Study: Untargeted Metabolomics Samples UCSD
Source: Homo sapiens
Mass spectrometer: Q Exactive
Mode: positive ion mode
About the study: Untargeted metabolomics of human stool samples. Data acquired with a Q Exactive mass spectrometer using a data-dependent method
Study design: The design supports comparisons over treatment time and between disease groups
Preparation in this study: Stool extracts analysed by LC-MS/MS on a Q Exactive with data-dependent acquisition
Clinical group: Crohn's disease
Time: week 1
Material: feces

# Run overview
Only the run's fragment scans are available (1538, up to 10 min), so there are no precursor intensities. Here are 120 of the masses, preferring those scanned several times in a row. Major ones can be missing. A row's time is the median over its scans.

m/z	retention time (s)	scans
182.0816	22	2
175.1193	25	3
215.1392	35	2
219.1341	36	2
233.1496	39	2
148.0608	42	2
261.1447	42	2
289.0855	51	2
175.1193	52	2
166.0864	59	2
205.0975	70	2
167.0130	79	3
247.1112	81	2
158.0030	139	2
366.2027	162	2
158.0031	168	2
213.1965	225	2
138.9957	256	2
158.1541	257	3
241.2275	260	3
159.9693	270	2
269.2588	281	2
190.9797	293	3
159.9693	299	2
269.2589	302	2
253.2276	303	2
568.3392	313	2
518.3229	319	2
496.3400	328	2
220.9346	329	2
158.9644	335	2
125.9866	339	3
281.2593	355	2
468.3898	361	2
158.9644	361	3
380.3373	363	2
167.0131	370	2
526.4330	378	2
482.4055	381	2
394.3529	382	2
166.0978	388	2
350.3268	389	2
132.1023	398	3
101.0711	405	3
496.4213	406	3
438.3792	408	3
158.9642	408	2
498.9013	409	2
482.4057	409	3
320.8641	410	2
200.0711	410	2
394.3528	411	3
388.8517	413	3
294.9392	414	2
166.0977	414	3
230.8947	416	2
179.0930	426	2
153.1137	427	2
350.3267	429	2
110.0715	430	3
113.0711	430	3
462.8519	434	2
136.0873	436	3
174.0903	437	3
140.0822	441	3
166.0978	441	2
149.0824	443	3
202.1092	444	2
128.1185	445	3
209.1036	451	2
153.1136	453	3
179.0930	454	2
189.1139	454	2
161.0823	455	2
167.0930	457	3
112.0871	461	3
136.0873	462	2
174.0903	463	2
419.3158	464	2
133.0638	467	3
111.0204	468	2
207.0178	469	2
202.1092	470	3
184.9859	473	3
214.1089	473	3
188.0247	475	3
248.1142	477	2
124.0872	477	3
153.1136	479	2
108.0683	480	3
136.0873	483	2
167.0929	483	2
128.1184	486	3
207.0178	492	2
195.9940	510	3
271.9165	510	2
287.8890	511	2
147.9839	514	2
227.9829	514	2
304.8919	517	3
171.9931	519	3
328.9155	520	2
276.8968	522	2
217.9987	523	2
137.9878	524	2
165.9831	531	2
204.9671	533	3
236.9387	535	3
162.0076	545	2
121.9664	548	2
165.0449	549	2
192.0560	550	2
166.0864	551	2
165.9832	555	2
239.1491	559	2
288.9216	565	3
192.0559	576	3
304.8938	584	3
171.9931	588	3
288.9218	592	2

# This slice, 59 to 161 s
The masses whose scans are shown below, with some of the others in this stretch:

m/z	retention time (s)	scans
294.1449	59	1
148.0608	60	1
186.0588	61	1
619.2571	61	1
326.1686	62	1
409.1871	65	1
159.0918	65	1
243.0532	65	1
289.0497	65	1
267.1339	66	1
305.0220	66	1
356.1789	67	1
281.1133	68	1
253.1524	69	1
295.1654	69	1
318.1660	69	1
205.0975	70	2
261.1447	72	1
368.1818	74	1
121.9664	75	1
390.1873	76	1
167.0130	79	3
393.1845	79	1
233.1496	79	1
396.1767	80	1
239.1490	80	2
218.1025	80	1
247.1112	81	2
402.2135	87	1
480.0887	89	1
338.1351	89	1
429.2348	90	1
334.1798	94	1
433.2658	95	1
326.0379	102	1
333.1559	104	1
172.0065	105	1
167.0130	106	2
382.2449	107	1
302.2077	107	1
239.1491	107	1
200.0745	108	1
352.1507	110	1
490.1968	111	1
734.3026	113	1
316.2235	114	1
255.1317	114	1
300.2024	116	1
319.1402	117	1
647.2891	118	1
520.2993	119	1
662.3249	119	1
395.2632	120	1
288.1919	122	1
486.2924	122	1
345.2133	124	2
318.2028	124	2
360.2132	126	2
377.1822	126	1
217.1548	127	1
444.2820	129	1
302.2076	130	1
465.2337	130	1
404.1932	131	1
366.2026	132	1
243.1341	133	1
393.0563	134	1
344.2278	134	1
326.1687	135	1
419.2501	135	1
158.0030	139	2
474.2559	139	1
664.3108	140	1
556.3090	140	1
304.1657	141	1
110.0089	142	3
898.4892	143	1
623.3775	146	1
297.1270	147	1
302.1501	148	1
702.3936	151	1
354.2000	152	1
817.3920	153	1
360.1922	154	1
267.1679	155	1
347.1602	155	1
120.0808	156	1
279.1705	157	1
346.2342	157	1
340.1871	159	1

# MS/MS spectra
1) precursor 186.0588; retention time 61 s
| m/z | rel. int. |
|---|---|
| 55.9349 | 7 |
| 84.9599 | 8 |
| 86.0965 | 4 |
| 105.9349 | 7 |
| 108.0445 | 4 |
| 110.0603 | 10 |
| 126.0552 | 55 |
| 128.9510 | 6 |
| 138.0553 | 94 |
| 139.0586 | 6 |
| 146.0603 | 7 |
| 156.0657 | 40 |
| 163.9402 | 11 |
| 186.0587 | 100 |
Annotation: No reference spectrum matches. No formula scored well. Losses from the precursor: CH4S to 138.0553. Small ions: 138.0553 C7H8NO2+, 126.0552 C6H8NO2+, 110.0603 C6H8NO+.

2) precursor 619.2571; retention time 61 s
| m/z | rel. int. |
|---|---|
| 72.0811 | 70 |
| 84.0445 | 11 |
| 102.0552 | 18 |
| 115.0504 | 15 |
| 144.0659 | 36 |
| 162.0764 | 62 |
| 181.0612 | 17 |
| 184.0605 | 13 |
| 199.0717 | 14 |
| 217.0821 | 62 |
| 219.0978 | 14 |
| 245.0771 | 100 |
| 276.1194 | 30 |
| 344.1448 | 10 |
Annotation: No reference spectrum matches. No formula scored well. Small ions: 162.0764 C6H12NO4+, 144.0659 C6H10NO3+, 115.0504 C4H7N2O2+, 102.0552 C4H8NO2+, 84.0445 C4H6NO+, 72.0811 C4H10N+.

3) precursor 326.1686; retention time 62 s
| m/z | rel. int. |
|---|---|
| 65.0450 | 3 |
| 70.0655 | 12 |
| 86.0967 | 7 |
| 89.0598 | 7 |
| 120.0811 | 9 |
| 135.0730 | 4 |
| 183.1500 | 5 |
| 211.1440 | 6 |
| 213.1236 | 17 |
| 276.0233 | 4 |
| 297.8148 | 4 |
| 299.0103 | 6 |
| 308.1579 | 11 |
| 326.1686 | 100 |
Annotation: C13H25N3NaO5+; most likely C13H25N3O5 as [M+Na]+. No structure assigned. This scan alone may not settle the call.
Annotated peaks:
- 70.0655: C4H8N+
- 86.0967: C5H12N+
- 89.0598: C4H9O2+
- 120.0811: C8H10N+
- 183.1500: C10H19N2O+
- 211.1440: C11H19N2O2+
- 213.1236: C10H17N2O3+
- 308.1579: C13H23N3NaO4+ (H2O lost)
- 326.1686: precursor

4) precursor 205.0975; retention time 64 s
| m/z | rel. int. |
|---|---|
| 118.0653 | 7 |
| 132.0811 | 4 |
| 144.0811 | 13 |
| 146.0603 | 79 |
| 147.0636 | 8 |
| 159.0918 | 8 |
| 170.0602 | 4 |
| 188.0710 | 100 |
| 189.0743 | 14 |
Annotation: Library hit: Tryptophan; C11H12N2O2; [M+H]+; NC(Cc1c[nH]c2ccccc12)C(=O)O. The spectrum does not separate it from O=C(O)CNCc1c[nH]c2ccccc12. (Organoheterocyclic compounds > Indoles and derivatives).
Annotated peaks:
- 118.0653: C8H8N+ (C3H5NO2 lost)
- 132.0811: C9H10N+ (C2H3NO2 lost)
- 144.0811: C10H10N+ (CH3NO2 lost)
- 146.0603: C9H8NO+ (C2H5NO lost)
- 159.0918: C10H11N2+ (CH2O2 lost)
- 170.0602: C11H8NO+ (H2O + NH3 lost)
- 188.0710: C11H10NO2+ (NH3 lost)

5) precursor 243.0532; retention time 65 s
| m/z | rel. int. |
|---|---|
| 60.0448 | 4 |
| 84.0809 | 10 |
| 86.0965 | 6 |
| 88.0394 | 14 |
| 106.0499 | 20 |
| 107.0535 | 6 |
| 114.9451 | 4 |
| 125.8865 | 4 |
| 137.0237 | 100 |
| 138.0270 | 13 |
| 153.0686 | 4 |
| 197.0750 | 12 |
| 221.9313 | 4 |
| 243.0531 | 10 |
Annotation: Appears at about the same time as scan 4, and together they fit one molecule, C11H12N2O2, as [M+H]+ there and [M+K]+ here. [M+K]+ of C11H12N2O2, probably Tryptophan, NC(Cc1c[nH]c2ccccc12)C(=O)O. Class: Indoles and derivatives. This ion alone may not settle the call.
Annotated peaks:
- 84.0809: C5H10N+
- 88.0394: C3H6NO2+
- 243.0531: precursor

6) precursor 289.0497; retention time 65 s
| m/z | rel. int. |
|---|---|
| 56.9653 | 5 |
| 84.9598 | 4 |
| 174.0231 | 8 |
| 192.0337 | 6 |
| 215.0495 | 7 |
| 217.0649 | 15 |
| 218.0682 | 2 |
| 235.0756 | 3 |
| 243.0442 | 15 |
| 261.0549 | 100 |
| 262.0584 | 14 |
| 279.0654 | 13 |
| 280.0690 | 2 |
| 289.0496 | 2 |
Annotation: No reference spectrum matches. No formula scored well. Losses from the precursor: CO to 261.0549, CH2O2 to 243.0442.

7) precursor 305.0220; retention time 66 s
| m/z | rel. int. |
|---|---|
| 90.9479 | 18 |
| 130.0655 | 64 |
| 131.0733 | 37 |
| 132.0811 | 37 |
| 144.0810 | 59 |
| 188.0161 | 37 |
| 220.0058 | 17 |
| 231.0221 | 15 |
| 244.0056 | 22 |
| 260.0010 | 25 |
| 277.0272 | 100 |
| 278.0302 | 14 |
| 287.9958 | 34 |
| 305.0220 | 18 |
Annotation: Reads as iron adduct ion (FeC12H13N2O4+).

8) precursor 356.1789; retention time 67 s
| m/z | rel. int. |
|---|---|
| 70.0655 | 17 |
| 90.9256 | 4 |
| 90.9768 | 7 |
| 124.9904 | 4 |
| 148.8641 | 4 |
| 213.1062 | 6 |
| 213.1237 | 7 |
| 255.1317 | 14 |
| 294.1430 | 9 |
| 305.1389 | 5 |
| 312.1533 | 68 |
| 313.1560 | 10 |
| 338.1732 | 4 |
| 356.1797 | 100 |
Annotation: Tentative composition C14H27N3NaO6+. This scan alone may not settle the call.
Annotated peaks:
- 70.0655: C4H8N+
- 213.1237: C10H17N2O3+
- 255.1317: C10H20N2NaO4+
- 294.1430: C12H21N3NaO4+ (C2H6O2 lost)
- 312.1533: C12H23N3NaO5+ (C2H4O lost)
- 356.1797: precursor
Ranked candidates for C14H27N3O6 [M+Na]+:
- 8% Thr-Ile-Thr, CCC(C)C(NC(=O)C(N)C(C)O)C(=O)NC(C(=O)O)C(C)O
- 7% Thr-Thr-Ile, CCC(C)C(NC(=O)C(NC(=O)C(N)C(C)O)C(C)O)C(=O)O
- 3% Thr-Thr-Leu, CC(C)CC(NC(=O)C(NC(=O)C(N)C(C)O)C(C)O)C(=O)O
- 82% other

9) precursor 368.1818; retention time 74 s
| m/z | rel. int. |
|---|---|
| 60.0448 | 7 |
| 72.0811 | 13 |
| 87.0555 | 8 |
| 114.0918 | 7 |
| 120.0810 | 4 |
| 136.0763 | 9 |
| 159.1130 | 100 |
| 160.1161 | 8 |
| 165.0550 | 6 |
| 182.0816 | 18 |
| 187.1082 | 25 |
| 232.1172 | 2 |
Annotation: Tentatively Ser-Val-Tyr, CC(C)C(NC(=O)C(N)CO)C(=O)NC(Cc1ccc(O)cc1)C(=O)O or a related isomer (C17H25N3O6, [M+H]+).
Annotated peaks:
- 60.0448: C2H6NO+
- 72.0811: C4H10N+
- 87.0555: C3H7N2O+
- 114.0918: C6H12NO+
- 136.0763: C8H10NO+
- 159.1130: C7H15N2O2+
- 165.0550: C9H9O3+
- 182.0816: C9H12NO3+
- 187.1082: C8H15N2O3+
Ranked candidates for C17H25N3O6 [M+H]+:
- 32% Ser-Val-Tyr, CC(C)C(NC(=O)C(N)CO)C(=O)NC(Cc1ccc(O)cc1)C(=O)O
- 9% Val-Ser-Tyr, CC(C)C(N)C(=O)NC(CO)C(=O)NC(Cc1ccc(O)cc1)C(=O)O
- 59% other

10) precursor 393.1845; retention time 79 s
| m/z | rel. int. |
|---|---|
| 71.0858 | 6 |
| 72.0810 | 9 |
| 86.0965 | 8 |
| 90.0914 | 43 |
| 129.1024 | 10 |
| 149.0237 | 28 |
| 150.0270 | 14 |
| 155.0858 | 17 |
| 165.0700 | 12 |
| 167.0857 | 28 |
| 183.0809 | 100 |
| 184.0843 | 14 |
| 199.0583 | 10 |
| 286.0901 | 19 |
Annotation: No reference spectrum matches. Tentative formulas, best first: C20H29N2O4S+ 0.34. Small ions: 155.0858 C12H11+, 129.1024 C6H13N2O+, 90.0914 C4H12NO+, 86.0965 C5H12N+, 72.0810 C4H10N+, 71.0858 C5H11+.

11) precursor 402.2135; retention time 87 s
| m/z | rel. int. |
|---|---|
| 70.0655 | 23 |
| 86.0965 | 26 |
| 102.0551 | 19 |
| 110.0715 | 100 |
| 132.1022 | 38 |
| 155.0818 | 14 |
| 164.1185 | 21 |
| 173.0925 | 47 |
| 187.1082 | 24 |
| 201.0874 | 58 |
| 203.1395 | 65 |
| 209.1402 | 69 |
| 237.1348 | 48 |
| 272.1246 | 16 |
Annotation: [M+H]+ of C20H27N5O4; probably CC(C)C(NC(=O)C(N)Cc1cnc[nH]1)C(=O)NC(Cc1ccccc1)C(=O)O or a near isomer. Class: Polypeptides.
Annotated peaks:
- 70.0655: C4H8N+
- 86.0965: C5H12N+
- 102.0551: C4H8NO2+
- 110.0715: C5H8N3+
- 132.1022: C6H14NO2+
- 155.0818: C7H11N2O2+
- 164.1185: C9H14N3+
- 173.0925: C7H13N2O3+
- 187.1082: C8H15N2O3+
- 201.0874: C8H13N2O4+
- 203.1395: C9H19N2O3+
- 209.1402: C10H17N4O+
- 237.1348: C11H17N4O2+

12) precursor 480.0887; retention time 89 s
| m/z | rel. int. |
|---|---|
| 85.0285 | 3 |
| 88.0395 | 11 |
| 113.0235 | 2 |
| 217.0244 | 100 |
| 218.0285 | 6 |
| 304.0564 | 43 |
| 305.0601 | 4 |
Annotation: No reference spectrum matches. No formula scored well. Losses from the precursor: C6H8O6 to 304.0564. Small ions: 88.0395 C3H6NO2+.

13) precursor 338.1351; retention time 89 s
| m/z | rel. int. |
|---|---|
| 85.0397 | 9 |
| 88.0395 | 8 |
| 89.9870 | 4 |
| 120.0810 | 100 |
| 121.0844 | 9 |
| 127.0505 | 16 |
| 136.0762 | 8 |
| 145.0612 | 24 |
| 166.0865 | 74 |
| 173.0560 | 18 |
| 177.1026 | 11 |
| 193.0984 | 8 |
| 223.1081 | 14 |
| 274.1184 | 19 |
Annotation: Tentatively Asp-Gly-Phe, NC(CC(=O)O)C(=O)NCC(=O)NC(Cc1ccccc1)C(=O)O or a related isomer (C15H19N3O6, [M+H]+).
Annotated peaks:
- 85.0397: C3H5N2O+
- 88.0395: C3H6NO2+
- 120.0810: C8H10N+
- 127.0505: C5H7N2O2+
- 136.0762: C8H10NO+
- 145.0612: C5H9N2O3+
- 166.0865: C9H12NO2+
- 173.0560: C6H9N2O4+
- 177.1026: C10H13N2O+
- 193.0984: C10H13N2O2+
- 223.1081: C11H15N2O3+
- 274.1184: C14H16N3O3+ (CH2O2 + H2O lost)

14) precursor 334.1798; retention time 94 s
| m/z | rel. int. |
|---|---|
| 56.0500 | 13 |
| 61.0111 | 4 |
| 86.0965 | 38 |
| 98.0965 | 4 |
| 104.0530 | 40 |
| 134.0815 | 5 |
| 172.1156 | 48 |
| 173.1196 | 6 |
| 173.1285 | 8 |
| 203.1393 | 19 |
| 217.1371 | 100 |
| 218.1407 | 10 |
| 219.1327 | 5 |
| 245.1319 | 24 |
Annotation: Tentatively Met-Leu-Ala, CSCCC(N)C(=O)NC(CC(C)C)C(=O)NC(C)C(=O)O or a related isomer (C14H27N3O4S, [M+H]+).
Annotated peaks:
- 56.0500: C3H6N+
- 86.0965: C5H12N+
- 104.0530: C4H10NS+
- 134.0815: C5H12NO3+
- 172.1156: C9H18NS+
- 173.1285: C8H17N2O2+
- 203.1393: C9H19N2O3+
- 217.1371: C10H21N2OS+
- 245.1319: C11H21N2O2S+ (C3H7NO2 lost)
Ranked candidates for C14H27N3O4S [M+H]+:
- 13% Met-Leu-Ala, CSCCC(N)C(=O)NC(CC(C)C)C(=O)NC(C)C(=O)O
- 9% Met-Ile-Ala, CCC(C)C(NC(=O)C(N)CCSC)C(=O)NC(C)C(=O)O
- 78% other

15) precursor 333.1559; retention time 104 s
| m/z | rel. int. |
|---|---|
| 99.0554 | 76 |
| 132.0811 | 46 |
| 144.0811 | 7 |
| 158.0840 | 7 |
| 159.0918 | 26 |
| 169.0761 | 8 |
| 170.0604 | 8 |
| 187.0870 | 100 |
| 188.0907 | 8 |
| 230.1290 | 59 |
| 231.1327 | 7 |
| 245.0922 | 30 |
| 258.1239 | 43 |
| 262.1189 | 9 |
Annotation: [M+H]+ of C16H20N4O4; probably CC(N)C(=O)NC(Cc1c[nH]c2ccccc12)C(=O)NCC(=O)O or a near isomer.
Annotated peaks:
- 99.0554: C4H7N2O+
- 132.0811: C9H10N+
- 144.0811: C10H10N+
- 159.0918: C10H11N2+
- 169.0761: C11H9N2+
- 170.0604: C11H8NO+
- 187.0870: C11H11N2O+
- 230.1290: C13H16N3O+
- 245.0922: C13H13N2O3+ (C3H8N2O lost)
- 258.1239: C14H16N3O2+ (C2H5NO2 lost)
- 262.1189: C13H16N3O3+ (C3H5NO lost)

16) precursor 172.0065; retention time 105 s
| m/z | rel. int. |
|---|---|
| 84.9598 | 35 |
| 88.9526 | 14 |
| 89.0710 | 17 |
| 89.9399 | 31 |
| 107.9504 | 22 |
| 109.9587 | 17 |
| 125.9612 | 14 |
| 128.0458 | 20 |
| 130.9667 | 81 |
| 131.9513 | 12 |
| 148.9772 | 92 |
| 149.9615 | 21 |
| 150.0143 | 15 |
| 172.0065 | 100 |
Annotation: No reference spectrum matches. No formula scored well.

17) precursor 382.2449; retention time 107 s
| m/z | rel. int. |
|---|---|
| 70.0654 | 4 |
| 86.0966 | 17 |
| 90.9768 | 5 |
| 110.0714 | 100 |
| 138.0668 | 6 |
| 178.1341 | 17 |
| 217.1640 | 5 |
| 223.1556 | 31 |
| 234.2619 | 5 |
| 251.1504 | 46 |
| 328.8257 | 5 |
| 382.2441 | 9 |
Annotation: C18H32N5O4+; most likely C18H31N5O4 as [M+H]+. No structure assigned. Class: Polypeptides.
Annotated peaks:
- 70.0654: C4H8N+
- 86.0966: C5H12N+
- 110.0714: C5H8N3+
- 138.0668: C6H8N3O+
- 178.1341: C10H16N3+
- 223.1556: C11H19N4O+
- 251.1504: C12H19N4O2+
- 382.2441: precursor
Ranked candidates for C18H31N5O4 [M+H]+:
- 16% CC(C)CC(NC(=O)C(CC(C)C)NC(=O)C(N)Cc1cnc[nH]1)C(=O)O
- 8% CCC(C)C(NC(=O)C(CC(C)C)NC(=O)C(N)Cc1cnc[nH]1)C(=O)O
- 8% CCC(C)C(NC(=O)C(NC(=O)C(N)Cc1cnc[nH]1)C(C)CC)C(=O)O
- 6% CCC(C)C(NC(=O)C(N)Cc1cnc[nH]1)C(=O)NC(CC(C)C)C(=O)O
- 62% other

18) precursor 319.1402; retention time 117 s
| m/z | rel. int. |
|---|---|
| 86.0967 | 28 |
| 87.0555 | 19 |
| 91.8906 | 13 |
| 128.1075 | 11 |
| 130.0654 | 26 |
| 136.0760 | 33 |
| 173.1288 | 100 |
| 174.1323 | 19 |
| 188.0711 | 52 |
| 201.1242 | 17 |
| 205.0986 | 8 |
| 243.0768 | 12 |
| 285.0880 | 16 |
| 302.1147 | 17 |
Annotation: The ion is C15H19N4O4+.
Annotated peaks:
- 86.0967: C5H12N+
- 87.0555: C3H7N2O+
- 128.1075: C7H14NO+
- 130.0654: C9H8N+
- 136.0760: C8H10NO+
- 188.0711: C11H10NO2+
- 243.0768: C13H11N2O3+ (C2H8N2O lost)
- 302.1147: C15H16N3O4+ (NH3 lost)

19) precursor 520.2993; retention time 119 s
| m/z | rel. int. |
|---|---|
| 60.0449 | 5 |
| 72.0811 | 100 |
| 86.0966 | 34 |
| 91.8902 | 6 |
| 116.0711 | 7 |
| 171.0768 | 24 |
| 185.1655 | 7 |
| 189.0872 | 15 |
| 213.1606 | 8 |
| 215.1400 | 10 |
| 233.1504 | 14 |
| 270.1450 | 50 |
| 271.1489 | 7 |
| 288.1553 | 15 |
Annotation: Tentatively Seryl-Threonyl-Valyl-Leucyl-Threonine, CC(C)CC(NC(=O)C(NC(=O)C(NC(=O)C(N)CO)C(C)O)C(C)C)C(=O)NC(C(=O)O)C(C)O or a related isomer (C22H41N5O9, [M+H]+).
Annotated peaks:
- 60.0449: C2H6NO+
- 72.0811: C4H10N+
- 86.0966: C5H12N+
- 116.0711: C5H10NO2+
- 171.0768: C7H11N2O3+
- 185.1655: C10H21N2O+
- 189.0872: C7H13N2O4+
- 213.1606: C11H21N2O2+
- 215.1400: C10H19N2O3+
- 233.1504: C10H21N2O4+
- 270.1450: C12H20N3O4+
- 288.1553: C12H22N3O5+

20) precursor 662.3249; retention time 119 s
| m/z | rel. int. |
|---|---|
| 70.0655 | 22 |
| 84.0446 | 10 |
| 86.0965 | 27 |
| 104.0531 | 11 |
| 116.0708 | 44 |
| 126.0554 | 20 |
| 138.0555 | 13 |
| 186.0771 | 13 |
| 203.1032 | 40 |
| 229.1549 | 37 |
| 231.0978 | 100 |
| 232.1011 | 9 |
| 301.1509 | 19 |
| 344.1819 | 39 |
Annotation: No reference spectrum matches. No formula scored well. Small ions: 138.0555 C7H8NO2+, 126.0554 C6H8NO2+, 116.0708 C5H10NO2+, 86.0965 C5H12N+, 84.0446 C4H6NO+, 70.0655 C4H8N+. Often a marker: 86.0965 (leucine or isoleucine immonium), 70.0655 (proline immonium); isomers are possible.

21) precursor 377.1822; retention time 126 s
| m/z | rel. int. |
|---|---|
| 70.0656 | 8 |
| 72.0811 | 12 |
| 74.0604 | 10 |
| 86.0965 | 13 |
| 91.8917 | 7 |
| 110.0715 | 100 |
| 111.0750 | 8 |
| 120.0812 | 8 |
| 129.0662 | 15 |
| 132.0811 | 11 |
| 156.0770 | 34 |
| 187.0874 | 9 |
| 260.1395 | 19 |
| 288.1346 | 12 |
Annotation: Tentative composition C18H25N4O5+. Class: Carboxylic acids and derivatives.
Annotated peaks:
- 70.0656: C4H8N+
- 72.0811: C4H10N+
- 74.0604: C3H8NO+
- 86.0965: C5H12N+
- 110.0715: C5H8N3+
- 120.0812: C8H10N+
- 129.0662: C5H9N2O2+
- 132.0811: C9H10N+
- 156.0770: C6H10N3O2+
- 187.0874: C11H11N2O+
- 260.1395: C14H18N3O2+
- 288.1346: C15H18N3O3+ (C3H7NO2 lost)

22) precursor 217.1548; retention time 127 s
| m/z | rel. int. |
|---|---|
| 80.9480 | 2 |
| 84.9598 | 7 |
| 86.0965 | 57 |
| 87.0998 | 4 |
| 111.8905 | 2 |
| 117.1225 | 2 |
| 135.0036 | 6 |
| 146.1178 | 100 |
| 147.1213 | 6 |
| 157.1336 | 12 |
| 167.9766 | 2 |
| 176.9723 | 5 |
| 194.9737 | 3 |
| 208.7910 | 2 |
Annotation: C10H21N2O3+; most likely C10H20N2O3 as [M+H]+. No structure assigned. Class: Carboxylic acids and derivatives. This scan alone may not settle the call.
Annotated peaks:
- 86.0965: C5H12N+
- 146.1178: C7H16NO2+ (C3H5NO lost)
- 157.1336: C8H17N2O+ (C2H4O2 lost)

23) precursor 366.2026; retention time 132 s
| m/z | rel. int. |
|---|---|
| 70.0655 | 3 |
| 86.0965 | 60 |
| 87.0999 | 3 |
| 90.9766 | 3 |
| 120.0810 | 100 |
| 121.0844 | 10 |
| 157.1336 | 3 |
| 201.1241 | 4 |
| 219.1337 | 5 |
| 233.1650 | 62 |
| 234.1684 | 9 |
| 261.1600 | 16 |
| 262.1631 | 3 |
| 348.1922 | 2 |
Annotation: Tentatively Phe-Leu-Ser, CC(C)CC(NC(=O)C(N)Cc1ccccc1)C(=O)NC(CO)C(=O)O or a related isomer (C18H27N3O5, [M+H]+). Class: Polypeptides.
Annotated peaks:
- 86.0965: C5H12N+
- 120.0810: C8H10N+
- 201.1241: C9H17N2O3+
- 219.1337: C9H19N2O4+
- 233.1650: C14H21N2O+
- 261.1600: C15H21N2O2+
Ranked candidates for C18H27N3O5 [M+H]+:
- 17% Phe-Ile-Ser, CCC(C)C(NC(=O)C(N)Cc1ccccc1)C(=O)NC(CO)C(=O)O
- 17% Phe-Leu-Ser, CC(C)CC(NC(=O)C(N)Cc1ccccc1)C(=O)NC(CO)C(=O)O
- 3% Leu-Phe-Ser, CC(C)CC(N)C(=O)NC(Cc1ccccc1)C(=O)NC(CO)C(=O)O
- 63% other

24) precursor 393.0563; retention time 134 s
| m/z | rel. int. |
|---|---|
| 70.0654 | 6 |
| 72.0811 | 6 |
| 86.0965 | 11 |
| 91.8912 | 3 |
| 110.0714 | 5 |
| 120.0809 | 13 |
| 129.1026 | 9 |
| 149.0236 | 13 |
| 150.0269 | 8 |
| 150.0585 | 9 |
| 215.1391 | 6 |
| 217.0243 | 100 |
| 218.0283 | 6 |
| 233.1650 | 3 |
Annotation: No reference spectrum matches. No formula scored well. Losses from the precursor: C6H8O6 to 217.0243. Small ions: 129.1026 C6H13N2O+, 120.0809 C8H10N+, 86.0965 C5H12N+, 72.0811 C4H10N+, 70.0654 C4H8N+.

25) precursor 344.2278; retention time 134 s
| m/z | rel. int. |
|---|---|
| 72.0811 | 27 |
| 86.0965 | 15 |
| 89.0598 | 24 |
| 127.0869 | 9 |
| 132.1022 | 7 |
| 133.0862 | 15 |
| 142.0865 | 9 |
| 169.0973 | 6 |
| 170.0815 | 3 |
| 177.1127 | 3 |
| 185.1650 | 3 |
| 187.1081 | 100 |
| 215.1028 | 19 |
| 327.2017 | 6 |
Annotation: The ion is C14H34NO8+. This scan alone may not settle the call. Much of the strong signal is not assigned to this ion.

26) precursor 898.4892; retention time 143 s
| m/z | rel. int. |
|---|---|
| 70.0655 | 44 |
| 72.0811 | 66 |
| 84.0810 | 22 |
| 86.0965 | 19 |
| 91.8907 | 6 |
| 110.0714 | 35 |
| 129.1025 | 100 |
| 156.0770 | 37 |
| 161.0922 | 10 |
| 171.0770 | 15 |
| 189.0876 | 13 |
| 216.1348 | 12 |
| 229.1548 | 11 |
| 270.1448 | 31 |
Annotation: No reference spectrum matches. No formula scored well. Small ions: 171.0770 C7H11N2O3+, 161.0922 C6H13N2O3+, 156.0770 C6H10N3O2+, 129.1025 C6H13N2O+, 110.0714 C5H8N3+, 86.0965 C5H12N+, 84.0810 C5H10N+, 72.0811 C4H10N+, 70.0655 C4H8N+. Often a marker: 110.0714 (histidine immonium), 86.0965 (leucine or isoleucine immonium), 84.0810 (lysine or pipecolate immonium); isomers are possible.

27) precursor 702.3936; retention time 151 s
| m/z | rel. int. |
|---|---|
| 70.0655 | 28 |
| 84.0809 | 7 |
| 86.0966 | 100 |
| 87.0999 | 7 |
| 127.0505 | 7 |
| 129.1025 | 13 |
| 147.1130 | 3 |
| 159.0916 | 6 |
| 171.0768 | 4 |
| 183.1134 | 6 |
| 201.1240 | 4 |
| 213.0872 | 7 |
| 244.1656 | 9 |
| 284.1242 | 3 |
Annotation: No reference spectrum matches. No formula scored well. Small ions: 159.0916 C10H11N2+, 129.1025 C6H13N2O+, 127.0505 C5H7N2O2+, 86.0966 C5H12N+, 84.0809 C5H10N+, 70.0655 C4H8N+. Often a marker: 86.0966 (leucine or isoleucine immonium), 70.0655 (proline immonium); isomers are possible.

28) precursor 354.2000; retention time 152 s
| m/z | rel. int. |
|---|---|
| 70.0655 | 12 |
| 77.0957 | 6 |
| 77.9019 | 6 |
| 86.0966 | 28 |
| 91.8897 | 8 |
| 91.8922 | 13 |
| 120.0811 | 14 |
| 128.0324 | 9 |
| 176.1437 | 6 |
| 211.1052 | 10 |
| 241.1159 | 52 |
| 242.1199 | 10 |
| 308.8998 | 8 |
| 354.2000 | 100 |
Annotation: Tentative composition C15H29N3NaO5+.
Annotated peaks:
- 70.0655: C4H8N+
- 86.0966: C5H12N+
- 120.0811: C8H10N+
- 128.0324: C3H7NNaO3+
- 176.1437: C12H18N+
- 211.1052: C8H16N2NaO3+
- 241.1159: C9H18N2NaO4+
- 354.2000: precursor

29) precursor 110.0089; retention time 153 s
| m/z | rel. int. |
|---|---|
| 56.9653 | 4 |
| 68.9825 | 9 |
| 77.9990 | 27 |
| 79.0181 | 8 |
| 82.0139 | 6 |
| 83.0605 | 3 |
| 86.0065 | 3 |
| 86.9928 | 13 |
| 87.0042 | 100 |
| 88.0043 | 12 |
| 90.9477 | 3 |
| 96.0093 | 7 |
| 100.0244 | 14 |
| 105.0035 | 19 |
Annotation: Reads as magnesium adduct ion (MgC3H4NO2+).

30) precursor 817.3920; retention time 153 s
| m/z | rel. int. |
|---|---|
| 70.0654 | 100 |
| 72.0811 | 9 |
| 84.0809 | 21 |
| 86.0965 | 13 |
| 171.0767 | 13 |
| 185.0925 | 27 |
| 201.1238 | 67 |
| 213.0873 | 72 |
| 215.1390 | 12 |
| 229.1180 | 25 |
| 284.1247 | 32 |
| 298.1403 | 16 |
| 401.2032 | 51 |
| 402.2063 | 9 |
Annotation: Tentative composition C34H57N8O15+.
Annotated peaks:
- 70.0654: C4H8N+
- 72.0811: C4H10N+
- 84.0809: C5H10N+
- 86.0965: C5H12N+
- 171.0767: C7H11N2O3+
- 185.0925: C8H13N2O3+
- 201.1238: C9H17N2O3+
- 213.0873: C9H13N2O4+
- 215.1390: C10H19N2O3+
- 229.1180: C10H17N2O4+
- 284.1247: C12H18N3O5+
- 298.1403: C13H20N3O5+

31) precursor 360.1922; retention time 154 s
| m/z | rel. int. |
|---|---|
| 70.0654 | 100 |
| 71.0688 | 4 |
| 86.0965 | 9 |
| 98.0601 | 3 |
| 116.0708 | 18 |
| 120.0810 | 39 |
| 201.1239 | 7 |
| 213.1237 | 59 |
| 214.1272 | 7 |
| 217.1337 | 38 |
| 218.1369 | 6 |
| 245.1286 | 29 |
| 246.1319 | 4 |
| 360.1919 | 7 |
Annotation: [M+H]+ of C19H25N3O4; probably Phe-Pro-Pro, NC(Cc1ccccc1)C(=O)N1CCCC1C(=O)N1CCCC1C(=O)O or a near isomer. Class: Polypeptides.
Annotated peaks:
- 70.0654: C4H8N+
- 86.0965: C5H12N+
- 116.0708: C5H10NO2+
- 120.0810: C8H10N+
- 201.1239: C9H17N2O3+
- 213.1237: C10H17N2O3+
- 217.1337: C13H17N2O+
- 245.1286: C14H17N2O2+
- 360.1919: precursor

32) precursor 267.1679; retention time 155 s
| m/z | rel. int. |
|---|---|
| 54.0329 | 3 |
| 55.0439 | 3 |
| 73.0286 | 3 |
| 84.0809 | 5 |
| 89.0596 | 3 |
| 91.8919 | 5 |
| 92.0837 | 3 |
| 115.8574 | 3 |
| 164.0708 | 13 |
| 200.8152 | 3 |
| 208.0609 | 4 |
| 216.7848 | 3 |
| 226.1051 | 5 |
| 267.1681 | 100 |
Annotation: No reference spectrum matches. No formula scored well. Small ions: 89.0596 C4H9O2+, 84.0809 C5H10N+, 73.0286 C3H5O2+. Often a marker: 89.0596 (polyethylene glycol unit), 84.0809 (lysine or pipecolate immonium); isomers are possible.

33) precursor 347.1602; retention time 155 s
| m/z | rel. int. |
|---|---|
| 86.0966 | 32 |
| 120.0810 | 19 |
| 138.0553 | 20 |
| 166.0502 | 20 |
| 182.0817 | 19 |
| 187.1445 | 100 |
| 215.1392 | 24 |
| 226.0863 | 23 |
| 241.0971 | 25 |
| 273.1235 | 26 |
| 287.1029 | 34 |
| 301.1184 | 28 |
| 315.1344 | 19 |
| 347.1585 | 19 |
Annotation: Tentative composition C18H23N2O5+.
Annotated peaks:
- 86.0966: C5H12N+
- 120.0810: C8H10N+
- 138.0553: C7H8NO2+
- 166.0502: C8H8NO3+
- 182.0817: C9H12NO3+
- 215.1392: C10H19N2O3+
- 226.0863: C14H12NO2+
- 241.0971: C14H13N2O2+
- 273.1235: C15H17N2O3+ (C3H6O2 lost)
- 287.1029: C15H15N2O4+ (C3H8O lost)
- 301.1184: C16H17N2O4+ (C2H6O lost)
- 315.1344: C17H19N2O4+ (CH4O lost)
- 347.1585: precursor

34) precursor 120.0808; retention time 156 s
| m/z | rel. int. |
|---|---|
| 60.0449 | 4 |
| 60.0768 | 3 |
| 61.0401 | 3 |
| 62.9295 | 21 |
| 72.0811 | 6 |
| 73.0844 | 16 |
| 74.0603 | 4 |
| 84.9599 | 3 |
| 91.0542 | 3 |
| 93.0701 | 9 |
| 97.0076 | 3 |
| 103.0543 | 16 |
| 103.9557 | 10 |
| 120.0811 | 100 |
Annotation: Tentative composition C8H10N+. May be an in-source fragment.

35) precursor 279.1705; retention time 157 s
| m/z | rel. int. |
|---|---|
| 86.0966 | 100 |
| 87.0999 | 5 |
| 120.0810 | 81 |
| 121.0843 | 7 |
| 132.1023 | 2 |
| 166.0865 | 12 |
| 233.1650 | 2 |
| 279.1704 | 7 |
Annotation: Tentatively H-Leu-Phe-OH, CC(C)CC(N)C(=O)NC(Cc1ccccc1)C(=O)O or a related isomer (C15H22N2O3, [M+H]+).
Annotated peaks:
- 86.0966: C5H12N+
- 120.0810: C8H10N+
- 166.0865: C9H12NO2+
- 279.1704: precursor

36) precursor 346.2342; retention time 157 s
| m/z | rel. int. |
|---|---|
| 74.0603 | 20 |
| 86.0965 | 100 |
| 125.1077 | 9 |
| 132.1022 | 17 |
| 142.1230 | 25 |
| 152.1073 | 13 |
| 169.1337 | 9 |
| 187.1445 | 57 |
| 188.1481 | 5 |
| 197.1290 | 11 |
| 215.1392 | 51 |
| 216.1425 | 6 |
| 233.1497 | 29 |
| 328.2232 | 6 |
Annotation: C16H32N3O5+; most likely C16H31N3O5 as [M+H]+. No structure assigned. Class: Polypeptides.
Annotated peaks:
- 74.0603: C3H8NO+
- 86.0965: C5H12N+
- 125.1077: C7H13N2+
- 132.1022: C6H14NO2+
- 142.1230: C8H16NO+
- 152.1073: C9H14NO+
- 169.1337: C9H17N2O+
- 187.1445: C9H19N2O2+
- 197.1290: C10H17N2O2+
- 215.1392: C10H19N2O3+
- 233.1497: C10H21N2O4+
- 328.2232: C16H30N3O4+ (H2O lost)
Ranked candidates for C16H31N3O5 [M+H]+:
- 13% Thr-Ile-Ile, CCC(C)C(NC(=O)C(NC(=O)C(N)C(C)O)C(C)CC)C(=O)O
- 7% Thr-Ile-Leu, CCC(C)C(NC(=O)C(N)C(C)O)C(=O)NC(CC(C)C)C(=O)O
- 5% Thr-Leu-Ile, CCC(C)C(NC(=O)C(CC(C)C)NC(=O)C(N)C(C)O)C(=O)O
- 75% other

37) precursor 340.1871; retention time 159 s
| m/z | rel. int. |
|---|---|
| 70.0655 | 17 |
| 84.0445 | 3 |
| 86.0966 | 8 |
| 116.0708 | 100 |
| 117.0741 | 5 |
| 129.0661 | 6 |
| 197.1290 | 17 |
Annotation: Tentatively CCC(C)C(NC(=O)C1CCC(=O)N1)C(=O)N1CCCC1C(=O)O or a related isomer (C16H25N3O5, [M+H]+).
Annotated peaks:
- 70.0655: C4H8N+
- 86.0966: C5H12N+
- 116.0708: C5H10NO2+
- 129.0661: C5H9N2O2+
- 197.1290: C10H17N2O2+

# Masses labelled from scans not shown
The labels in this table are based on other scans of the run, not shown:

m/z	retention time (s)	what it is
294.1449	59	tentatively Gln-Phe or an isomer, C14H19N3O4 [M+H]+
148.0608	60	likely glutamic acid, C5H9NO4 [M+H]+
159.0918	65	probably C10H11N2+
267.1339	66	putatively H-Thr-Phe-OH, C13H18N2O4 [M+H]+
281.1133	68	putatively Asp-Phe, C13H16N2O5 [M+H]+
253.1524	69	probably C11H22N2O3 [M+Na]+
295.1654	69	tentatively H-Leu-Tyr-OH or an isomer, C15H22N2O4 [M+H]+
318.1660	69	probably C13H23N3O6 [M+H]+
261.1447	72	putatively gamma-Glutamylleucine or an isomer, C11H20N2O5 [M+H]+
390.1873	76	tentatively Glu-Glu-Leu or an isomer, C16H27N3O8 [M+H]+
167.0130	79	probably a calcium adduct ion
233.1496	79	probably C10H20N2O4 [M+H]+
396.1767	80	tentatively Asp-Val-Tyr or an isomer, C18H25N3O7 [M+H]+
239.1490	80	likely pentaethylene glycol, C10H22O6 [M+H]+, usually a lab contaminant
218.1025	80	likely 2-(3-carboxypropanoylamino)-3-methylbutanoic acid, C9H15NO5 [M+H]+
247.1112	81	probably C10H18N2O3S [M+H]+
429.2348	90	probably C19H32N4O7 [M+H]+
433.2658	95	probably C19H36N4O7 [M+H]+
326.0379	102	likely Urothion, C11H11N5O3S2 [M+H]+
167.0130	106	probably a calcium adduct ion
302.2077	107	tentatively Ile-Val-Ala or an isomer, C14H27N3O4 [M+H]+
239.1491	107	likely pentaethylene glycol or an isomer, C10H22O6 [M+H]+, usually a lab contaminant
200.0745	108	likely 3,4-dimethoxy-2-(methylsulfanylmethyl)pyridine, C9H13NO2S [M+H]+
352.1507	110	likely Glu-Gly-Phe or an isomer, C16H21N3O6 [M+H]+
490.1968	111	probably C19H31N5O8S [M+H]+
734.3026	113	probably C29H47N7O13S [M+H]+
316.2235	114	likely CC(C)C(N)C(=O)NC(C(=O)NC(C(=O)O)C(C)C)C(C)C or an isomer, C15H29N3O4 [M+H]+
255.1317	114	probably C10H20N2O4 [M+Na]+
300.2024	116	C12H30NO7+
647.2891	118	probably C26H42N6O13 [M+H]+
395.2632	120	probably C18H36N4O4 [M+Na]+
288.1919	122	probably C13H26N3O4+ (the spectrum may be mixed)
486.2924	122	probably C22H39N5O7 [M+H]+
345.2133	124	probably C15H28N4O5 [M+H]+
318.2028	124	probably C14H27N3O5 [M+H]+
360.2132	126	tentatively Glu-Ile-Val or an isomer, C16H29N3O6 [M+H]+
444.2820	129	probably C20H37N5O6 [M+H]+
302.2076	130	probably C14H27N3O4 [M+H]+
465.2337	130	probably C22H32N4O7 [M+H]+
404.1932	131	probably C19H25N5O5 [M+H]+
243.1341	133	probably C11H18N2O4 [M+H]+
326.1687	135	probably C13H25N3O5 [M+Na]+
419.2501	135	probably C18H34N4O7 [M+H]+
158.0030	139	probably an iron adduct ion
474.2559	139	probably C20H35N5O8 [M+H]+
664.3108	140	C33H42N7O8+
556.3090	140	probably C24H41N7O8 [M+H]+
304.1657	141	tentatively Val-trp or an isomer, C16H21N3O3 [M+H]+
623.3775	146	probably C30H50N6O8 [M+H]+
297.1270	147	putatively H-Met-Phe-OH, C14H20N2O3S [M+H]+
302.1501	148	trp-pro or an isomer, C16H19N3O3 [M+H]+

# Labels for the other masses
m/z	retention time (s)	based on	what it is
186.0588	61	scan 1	unknown
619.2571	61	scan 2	unknown
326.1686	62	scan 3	probably C13H25N3O5 [M+Na]+
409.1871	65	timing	probably [2M+H]+ of the molecule that gives 205.0975 (putatively Tryptophan or an isomer)
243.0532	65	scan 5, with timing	probably [M+K]+ of the molecule that gives 205.0975 (putatively Tryptophan or an isomer)
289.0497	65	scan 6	unknown
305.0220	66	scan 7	probably an iron adduct ion
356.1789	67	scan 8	tentatively C14H27N3NaO6+
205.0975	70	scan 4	putatively Tryptophan or an isomer, C11H12N2O2 [M+H]+
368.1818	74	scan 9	tentatively Ser-Val-Tyr or an isomer, C17H25N3O6 [M+H]+
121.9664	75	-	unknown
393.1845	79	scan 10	unknown
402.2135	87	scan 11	likely CC(C)C(NC(=O)C(N)Cc1cnc[nH]1)C(=O)NC(Cc1ccccc1)C(=O)O or an isomer, C20H27N5O4 [M+H]+
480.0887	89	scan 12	unknown
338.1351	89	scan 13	tentatively Asp-Gly-Phe or an isomer, C15H19N3O6 [M+H]+
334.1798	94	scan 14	tentatively Met-Leu-Ala or an isomer, C14H27N3O4S [M+H]+
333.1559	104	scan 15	likely CC(N)C(=O)NC(Cc1c[nH]c2ccccc12)C(=O)NCC(=O)O or an isomer, C16H20N4O4 [M+H]+
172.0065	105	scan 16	unknown
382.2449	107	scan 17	probably C18H31N5O4 [M+H]+
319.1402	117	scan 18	C15H19N4O4+
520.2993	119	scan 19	tentatively Seryl-Threonyl-Valyl-Leucyl-Threonine or an isomer, C22H41N5O9 [M+H]+
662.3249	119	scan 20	unknown
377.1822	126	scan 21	tentatively C18H25N4O5+
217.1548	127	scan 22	probably C10H20N2O3 [M+H]+
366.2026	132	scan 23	tentatively Phe-Leu-Ser or an isomer, C18H27N3O5 [M+H]+
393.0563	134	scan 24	unknown
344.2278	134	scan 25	probably C14H34NO8+ (the spectrum may be mixed)
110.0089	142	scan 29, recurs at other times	probably a magnesium adduct ion (perhaps background, or a peak's tail)
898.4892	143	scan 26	unknown
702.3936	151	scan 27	unknown
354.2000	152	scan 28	tentatively C15H29N3NaO5+
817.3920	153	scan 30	tentatively C34H57N8O15+
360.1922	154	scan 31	likely Phe-Pro-Pro or an isomer, C19H25N3O4 [M+H]+
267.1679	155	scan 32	unknown
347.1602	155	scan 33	tentatively C18H23N2O5+
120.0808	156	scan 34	tentatively C8H10N+
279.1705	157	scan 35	tentatively H-Leu-Phe-OH or an isomer, C15H22N2O3 [M+H]+
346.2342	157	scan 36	probably C16H31N3O5 [M+H]+
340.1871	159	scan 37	tentatively CCC(C)C(NC(=O)C1CCC(=O)N1)C(=O)N1CCCC1C(=O)O or an isomer, C16H25N3O5 [M+H]+

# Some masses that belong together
- At 70 s, 3 masses probably come from one molecule, putatively Tryptophan or an isomer (C11H12N2O2): 205.0975 [M+H]+, 243.0532 [M+K]+ and 409.1871 [2M+H]+.